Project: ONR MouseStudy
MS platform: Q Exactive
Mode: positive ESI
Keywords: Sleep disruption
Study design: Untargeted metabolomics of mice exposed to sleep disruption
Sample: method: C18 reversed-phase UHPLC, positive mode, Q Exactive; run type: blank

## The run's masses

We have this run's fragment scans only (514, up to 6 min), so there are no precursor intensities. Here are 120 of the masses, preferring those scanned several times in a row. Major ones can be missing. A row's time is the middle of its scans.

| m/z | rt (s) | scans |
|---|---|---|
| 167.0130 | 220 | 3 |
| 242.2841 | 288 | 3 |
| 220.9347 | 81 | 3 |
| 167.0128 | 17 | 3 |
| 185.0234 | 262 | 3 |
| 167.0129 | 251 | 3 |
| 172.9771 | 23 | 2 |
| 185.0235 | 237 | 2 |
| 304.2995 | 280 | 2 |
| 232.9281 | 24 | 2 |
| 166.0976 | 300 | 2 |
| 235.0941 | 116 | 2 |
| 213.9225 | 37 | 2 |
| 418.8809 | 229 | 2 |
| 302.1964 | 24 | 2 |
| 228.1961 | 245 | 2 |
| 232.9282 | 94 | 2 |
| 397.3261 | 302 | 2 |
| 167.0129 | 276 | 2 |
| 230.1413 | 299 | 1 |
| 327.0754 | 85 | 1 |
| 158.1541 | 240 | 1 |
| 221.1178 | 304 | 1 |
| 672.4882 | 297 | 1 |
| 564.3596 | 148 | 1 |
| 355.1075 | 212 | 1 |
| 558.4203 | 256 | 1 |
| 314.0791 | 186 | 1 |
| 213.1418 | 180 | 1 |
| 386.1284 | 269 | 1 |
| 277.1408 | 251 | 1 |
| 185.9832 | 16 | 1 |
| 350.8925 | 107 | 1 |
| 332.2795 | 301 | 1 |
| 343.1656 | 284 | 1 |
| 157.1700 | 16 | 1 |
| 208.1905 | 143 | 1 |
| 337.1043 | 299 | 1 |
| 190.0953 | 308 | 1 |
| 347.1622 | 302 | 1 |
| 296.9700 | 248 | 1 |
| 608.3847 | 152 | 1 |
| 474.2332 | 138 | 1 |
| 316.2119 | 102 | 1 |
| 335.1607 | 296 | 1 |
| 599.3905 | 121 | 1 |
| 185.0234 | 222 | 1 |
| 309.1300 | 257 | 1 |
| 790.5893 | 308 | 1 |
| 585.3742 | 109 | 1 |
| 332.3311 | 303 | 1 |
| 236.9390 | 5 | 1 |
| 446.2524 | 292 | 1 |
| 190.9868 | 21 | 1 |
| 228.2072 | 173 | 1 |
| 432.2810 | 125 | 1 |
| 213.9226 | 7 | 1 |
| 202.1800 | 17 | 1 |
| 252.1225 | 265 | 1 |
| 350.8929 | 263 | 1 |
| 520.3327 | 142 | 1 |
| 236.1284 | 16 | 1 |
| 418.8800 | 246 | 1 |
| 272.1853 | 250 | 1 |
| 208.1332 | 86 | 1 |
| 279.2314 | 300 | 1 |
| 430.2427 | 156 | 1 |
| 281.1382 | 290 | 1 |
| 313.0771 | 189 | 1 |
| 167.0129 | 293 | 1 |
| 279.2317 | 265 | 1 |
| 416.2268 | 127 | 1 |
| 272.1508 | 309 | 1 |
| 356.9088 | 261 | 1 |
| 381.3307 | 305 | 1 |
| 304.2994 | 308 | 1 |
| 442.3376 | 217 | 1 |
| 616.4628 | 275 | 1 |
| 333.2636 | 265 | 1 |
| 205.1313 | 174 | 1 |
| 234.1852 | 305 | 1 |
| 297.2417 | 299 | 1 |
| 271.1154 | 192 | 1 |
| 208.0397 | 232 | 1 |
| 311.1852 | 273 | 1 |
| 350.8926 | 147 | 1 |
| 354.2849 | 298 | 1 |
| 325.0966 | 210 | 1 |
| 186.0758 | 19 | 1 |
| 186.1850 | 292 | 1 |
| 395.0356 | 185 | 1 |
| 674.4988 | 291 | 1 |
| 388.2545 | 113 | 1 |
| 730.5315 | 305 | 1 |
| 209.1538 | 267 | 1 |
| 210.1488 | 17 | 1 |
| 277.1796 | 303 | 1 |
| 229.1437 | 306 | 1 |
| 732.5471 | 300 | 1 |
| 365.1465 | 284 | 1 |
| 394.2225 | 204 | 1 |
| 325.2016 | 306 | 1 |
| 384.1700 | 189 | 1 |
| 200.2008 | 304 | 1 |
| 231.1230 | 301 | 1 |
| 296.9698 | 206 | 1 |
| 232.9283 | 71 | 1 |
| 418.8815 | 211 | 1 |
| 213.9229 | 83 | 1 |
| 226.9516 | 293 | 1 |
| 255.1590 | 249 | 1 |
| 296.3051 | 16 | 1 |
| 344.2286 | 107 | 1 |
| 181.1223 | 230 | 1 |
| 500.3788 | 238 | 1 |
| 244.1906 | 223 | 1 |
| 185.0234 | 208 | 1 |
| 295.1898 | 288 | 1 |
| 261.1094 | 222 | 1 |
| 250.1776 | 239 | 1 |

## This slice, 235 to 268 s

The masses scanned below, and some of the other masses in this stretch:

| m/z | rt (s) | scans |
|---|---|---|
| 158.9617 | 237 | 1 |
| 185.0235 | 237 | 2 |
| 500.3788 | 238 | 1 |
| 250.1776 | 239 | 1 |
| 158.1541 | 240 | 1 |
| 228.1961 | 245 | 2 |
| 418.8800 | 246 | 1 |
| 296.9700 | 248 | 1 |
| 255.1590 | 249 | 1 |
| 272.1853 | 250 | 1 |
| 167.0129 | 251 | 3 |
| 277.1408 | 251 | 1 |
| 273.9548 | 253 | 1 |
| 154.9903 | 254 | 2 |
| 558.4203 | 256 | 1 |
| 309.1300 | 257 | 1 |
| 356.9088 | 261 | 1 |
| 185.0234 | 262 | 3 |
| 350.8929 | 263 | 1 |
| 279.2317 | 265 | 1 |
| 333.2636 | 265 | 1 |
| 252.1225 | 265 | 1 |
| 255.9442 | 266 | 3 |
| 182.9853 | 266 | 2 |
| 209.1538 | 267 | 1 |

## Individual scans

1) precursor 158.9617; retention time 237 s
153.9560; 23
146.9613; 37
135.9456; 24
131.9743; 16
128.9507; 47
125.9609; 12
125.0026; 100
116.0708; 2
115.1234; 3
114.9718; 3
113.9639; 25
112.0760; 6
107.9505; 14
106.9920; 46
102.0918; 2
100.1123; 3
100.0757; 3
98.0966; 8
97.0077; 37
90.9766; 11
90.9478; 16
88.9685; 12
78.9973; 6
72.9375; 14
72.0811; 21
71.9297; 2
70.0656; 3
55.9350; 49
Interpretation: Likely salt cluster ion.

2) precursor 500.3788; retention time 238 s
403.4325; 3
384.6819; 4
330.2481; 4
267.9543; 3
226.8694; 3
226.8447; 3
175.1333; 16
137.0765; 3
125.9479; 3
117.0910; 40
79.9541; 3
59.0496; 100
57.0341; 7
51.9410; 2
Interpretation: [M+NH4]+ of C24H50O9, probably PPG (8), CC(O)COC(C)COC(C)COC(C)COC(C)COC(C)COC(C)COC(C)CO.
Ranked candidates for C24H50O9 [M+NH4]+:
PPG (8), CC(O)COC(C)COC(C)COC(C)COC(C)COC(C)COC(C)COC(C)CO (0.71)
CC(O)COC(C)COC(C)COC(C)COCC(C)OCC(C)OCC(C)OCC(C)O (0.06)
something else (0.23)
Peaks:
57.0341 C3H5O+
59.0496 C3H7O+
117.0910 C6H13O2+
175.1333 C9H19O3+

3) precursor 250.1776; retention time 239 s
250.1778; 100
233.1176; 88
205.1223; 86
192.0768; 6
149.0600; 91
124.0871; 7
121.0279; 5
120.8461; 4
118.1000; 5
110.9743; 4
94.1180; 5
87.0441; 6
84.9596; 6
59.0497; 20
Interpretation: Ion formula probably C13H25NNaO2+. This ion alone may not settle the call. Some main peaks are unassigned, so the spectrum may be mixed.

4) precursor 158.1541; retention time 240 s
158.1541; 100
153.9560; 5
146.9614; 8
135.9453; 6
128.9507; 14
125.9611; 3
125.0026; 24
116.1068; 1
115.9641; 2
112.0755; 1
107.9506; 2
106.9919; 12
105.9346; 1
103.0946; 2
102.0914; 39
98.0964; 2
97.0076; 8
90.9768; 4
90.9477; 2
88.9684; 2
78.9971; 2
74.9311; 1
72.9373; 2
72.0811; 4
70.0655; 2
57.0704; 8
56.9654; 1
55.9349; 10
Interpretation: Ion C9H20NO+, likely [M+H]+ of C9H19NO; structure open.

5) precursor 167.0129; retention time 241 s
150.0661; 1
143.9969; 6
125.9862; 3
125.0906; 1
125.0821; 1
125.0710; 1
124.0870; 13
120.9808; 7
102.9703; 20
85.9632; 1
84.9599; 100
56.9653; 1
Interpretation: Likely inorganic or metal-containing ion.

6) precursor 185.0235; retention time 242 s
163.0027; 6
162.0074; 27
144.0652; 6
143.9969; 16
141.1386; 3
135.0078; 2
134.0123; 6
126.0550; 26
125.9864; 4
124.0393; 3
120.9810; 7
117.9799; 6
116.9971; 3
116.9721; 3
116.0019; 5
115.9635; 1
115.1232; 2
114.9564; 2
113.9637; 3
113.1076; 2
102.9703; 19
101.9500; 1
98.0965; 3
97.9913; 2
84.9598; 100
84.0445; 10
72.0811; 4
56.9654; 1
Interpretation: Probably not a sample metabolite as such: calcium adduct ion, CaC5H9N2O3+.

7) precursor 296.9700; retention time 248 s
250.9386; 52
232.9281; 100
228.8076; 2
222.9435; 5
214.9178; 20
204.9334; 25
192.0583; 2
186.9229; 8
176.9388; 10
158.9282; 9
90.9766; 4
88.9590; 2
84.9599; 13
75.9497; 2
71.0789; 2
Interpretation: Likely inorganic or metal-containing ion.

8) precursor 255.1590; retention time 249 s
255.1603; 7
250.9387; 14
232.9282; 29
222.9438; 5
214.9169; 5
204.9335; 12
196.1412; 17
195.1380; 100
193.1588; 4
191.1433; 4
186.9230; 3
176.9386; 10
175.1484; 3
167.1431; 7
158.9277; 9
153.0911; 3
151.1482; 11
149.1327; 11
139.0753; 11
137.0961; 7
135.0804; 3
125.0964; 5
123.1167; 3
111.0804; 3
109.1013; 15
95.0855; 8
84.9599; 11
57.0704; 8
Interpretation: Ion C14H23O4+, likely [M+H]+ of C14H22O4; structure open.
Peaks:
57.0704 C4H9+
95.0855 C7H11+
109.1013 C8H13+
125.0964 C8H13O+
137.0961 C9H13O+
139.0753 C8H11O2+
149.1327 C11H17+
151.1482 C11H19+
167.1431 C11H19O+ loss of C3H4O3
191.1433 C13H19O+ loss of CH2O2 + H2O
193.1588 C13H21O+ loss of CH2O3
195.1380 C12H19O2+ loss of C2H4O2
255.1603 precursor

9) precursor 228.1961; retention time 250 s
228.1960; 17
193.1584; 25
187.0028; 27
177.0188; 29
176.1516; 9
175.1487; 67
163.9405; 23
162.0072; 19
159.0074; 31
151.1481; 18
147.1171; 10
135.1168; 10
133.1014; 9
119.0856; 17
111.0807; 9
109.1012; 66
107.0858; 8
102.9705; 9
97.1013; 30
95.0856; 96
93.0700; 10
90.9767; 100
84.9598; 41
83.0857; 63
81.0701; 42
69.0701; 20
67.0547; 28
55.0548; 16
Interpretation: Ion formula probably C13H26NO2+.
Peaks:
55.0548 C4H7+
67.0547 C5H7+
69.0701 C5H9+
81.0701 C6H9+
83.0857 C6H11+
93.0700 C7H9+
95.0856 C7H11+
97.1013 C7H13+
107.0858 C8H11+
109.1012 C8H13+
111.0807 C7H11O+
119.0856 C9H11+
133.1014 C10H13+
135.1168 C10H15+
147.1171 C11H15+
151.1481 C11H19+ loss of C2H7NO2
175.1487 C13H19+ loss of 2 H2O + NH3
193.1584 C13H21O+ loss of H2O + NH3
228.1960 precursor

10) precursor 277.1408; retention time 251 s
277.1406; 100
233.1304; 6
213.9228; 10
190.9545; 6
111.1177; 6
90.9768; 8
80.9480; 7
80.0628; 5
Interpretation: Comes out with scan 8, and the two masses fit one molecule, C14H22O4, as [M+H]+ there and [M+Na]+ here. The ion is then C14H22NaO4+.

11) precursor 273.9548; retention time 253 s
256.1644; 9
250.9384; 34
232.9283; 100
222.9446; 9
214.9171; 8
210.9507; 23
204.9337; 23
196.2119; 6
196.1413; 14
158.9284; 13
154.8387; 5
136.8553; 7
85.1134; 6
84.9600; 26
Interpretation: Likely inorganic or metal-containing ion.

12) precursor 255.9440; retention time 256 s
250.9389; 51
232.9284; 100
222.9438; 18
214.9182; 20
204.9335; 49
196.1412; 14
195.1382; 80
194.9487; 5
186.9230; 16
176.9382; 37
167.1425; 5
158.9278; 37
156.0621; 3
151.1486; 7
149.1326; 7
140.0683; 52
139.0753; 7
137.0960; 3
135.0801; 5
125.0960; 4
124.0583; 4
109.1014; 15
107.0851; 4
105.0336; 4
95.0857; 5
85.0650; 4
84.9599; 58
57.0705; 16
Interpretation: Likely inorganic or metal-containing ion.

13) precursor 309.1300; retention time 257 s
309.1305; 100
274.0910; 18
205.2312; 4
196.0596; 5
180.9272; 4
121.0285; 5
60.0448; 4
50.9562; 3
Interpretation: Ion formula probably C14H22NaO6+. This ion alone may not settle the call.

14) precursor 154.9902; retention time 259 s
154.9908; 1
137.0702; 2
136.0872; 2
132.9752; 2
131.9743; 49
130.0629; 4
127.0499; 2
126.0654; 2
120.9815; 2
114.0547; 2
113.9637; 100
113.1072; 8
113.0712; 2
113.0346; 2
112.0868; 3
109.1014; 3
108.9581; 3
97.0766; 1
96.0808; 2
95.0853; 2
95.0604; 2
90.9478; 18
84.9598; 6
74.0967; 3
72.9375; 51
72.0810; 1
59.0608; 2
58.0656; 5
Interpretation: Likely inorganic or metal-containing ion.

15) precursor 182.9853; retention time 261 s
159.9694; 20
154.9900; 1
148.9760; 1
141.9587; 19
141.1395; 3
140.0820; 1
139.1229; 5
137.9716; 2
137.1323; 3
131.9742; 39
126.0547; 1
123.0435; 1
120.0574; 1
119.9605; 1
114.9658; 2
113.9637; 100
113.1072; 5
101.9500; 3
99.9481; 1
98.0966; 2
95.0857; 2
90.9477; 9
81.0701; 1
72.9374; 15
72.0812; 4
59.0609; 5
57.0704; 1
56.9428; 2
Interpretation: Likely inorganic or metal-containing ion.

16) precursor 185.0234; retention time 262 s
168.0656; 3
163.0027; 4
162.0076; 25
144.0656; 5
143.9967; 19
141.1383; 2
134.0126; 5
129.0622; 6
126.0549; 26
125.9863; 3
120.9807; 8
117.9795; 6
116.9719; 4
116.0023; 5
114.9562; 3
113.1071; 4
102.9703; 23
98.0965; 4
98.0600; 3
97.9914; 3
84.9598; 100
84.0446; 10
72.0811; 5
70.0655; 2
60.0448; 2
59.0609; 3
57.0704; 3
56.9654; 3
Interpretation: Probably not a sample metabolite as such: calcium adduct ion, CaC5H9N2O3+.

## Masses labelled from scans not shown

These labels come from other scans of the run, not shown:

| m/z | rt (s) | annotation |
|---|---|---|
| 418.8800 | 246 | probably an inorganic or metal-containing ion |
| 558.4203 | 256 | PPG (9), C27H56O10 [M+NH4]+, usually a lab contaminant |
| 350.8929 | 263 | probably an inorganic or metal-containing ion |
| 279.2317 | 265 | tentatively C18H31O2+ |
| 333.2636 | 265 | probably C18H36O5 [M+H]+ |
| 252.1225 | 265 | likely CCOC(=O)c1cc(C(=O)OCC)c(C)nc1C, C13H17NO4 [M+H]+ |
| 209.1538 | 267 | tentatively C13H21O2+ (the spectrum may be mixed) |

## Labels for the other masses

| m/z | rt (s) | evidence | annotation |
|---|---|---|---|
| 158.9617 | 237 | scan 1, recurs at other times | probably a salt cluster ion (perhaps background, or a peak's tail) |
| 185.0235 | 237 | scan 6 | probably a calcium adduct ion |
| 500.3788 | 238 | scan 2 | likely PPG (8), C24H50O9 [M+NH4]+, usually a lab contaminant |
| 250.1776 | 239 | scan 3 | tentatively C13H25NNaO2+ (the spectrum may be mixed) |
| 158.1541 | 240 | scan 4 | probably C9H19NO [M+H]+ |
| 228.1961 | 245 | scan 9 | tentatively C13H26NO2+ |
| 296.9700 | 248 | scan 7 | probably an inorganic or metal-containing ion |
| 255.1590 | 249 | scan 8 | probably C14H22O4 [M+H]+ |
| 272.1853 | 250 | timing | probably [M+NH4]+ of the molecule that gives 255.1590 (C14H22O4) |
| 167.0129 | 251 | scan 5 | probably an inorganic or metal-containing ion |
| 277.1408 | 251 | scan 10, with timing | probably [M+Na]+ of the molecule that gives 255.1590 (C14H22O4) |
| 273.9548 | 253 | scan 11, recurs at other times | probably an inorganic or metal-containing ion (perhaps background, or a peak's tail) |
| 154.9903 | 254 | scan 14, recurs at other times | probably an inorganic or metal-containing ion (perhaps background, or a peak's tail) |
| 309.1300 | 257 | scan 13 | tentatively C14H22NaO6+ |
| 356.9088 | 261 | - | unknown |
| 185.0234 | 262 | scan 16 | probably a calcium adduct ion |
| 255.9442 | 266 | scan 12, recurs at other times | probably an inorganic or metal-containing ion (perhaps background, or a peak's tail) |
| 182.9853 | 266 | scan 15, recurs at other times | probably an inorganic or metal-containing ion (perhaps background, or a peak's tail) |

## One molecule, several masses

- At 249 s, 3 masses probably come from one molecule, C14H22O4: 255.1590 [M+H]+, 277.1408 [M+Na]+ and 272.1853 [M+NH4]+.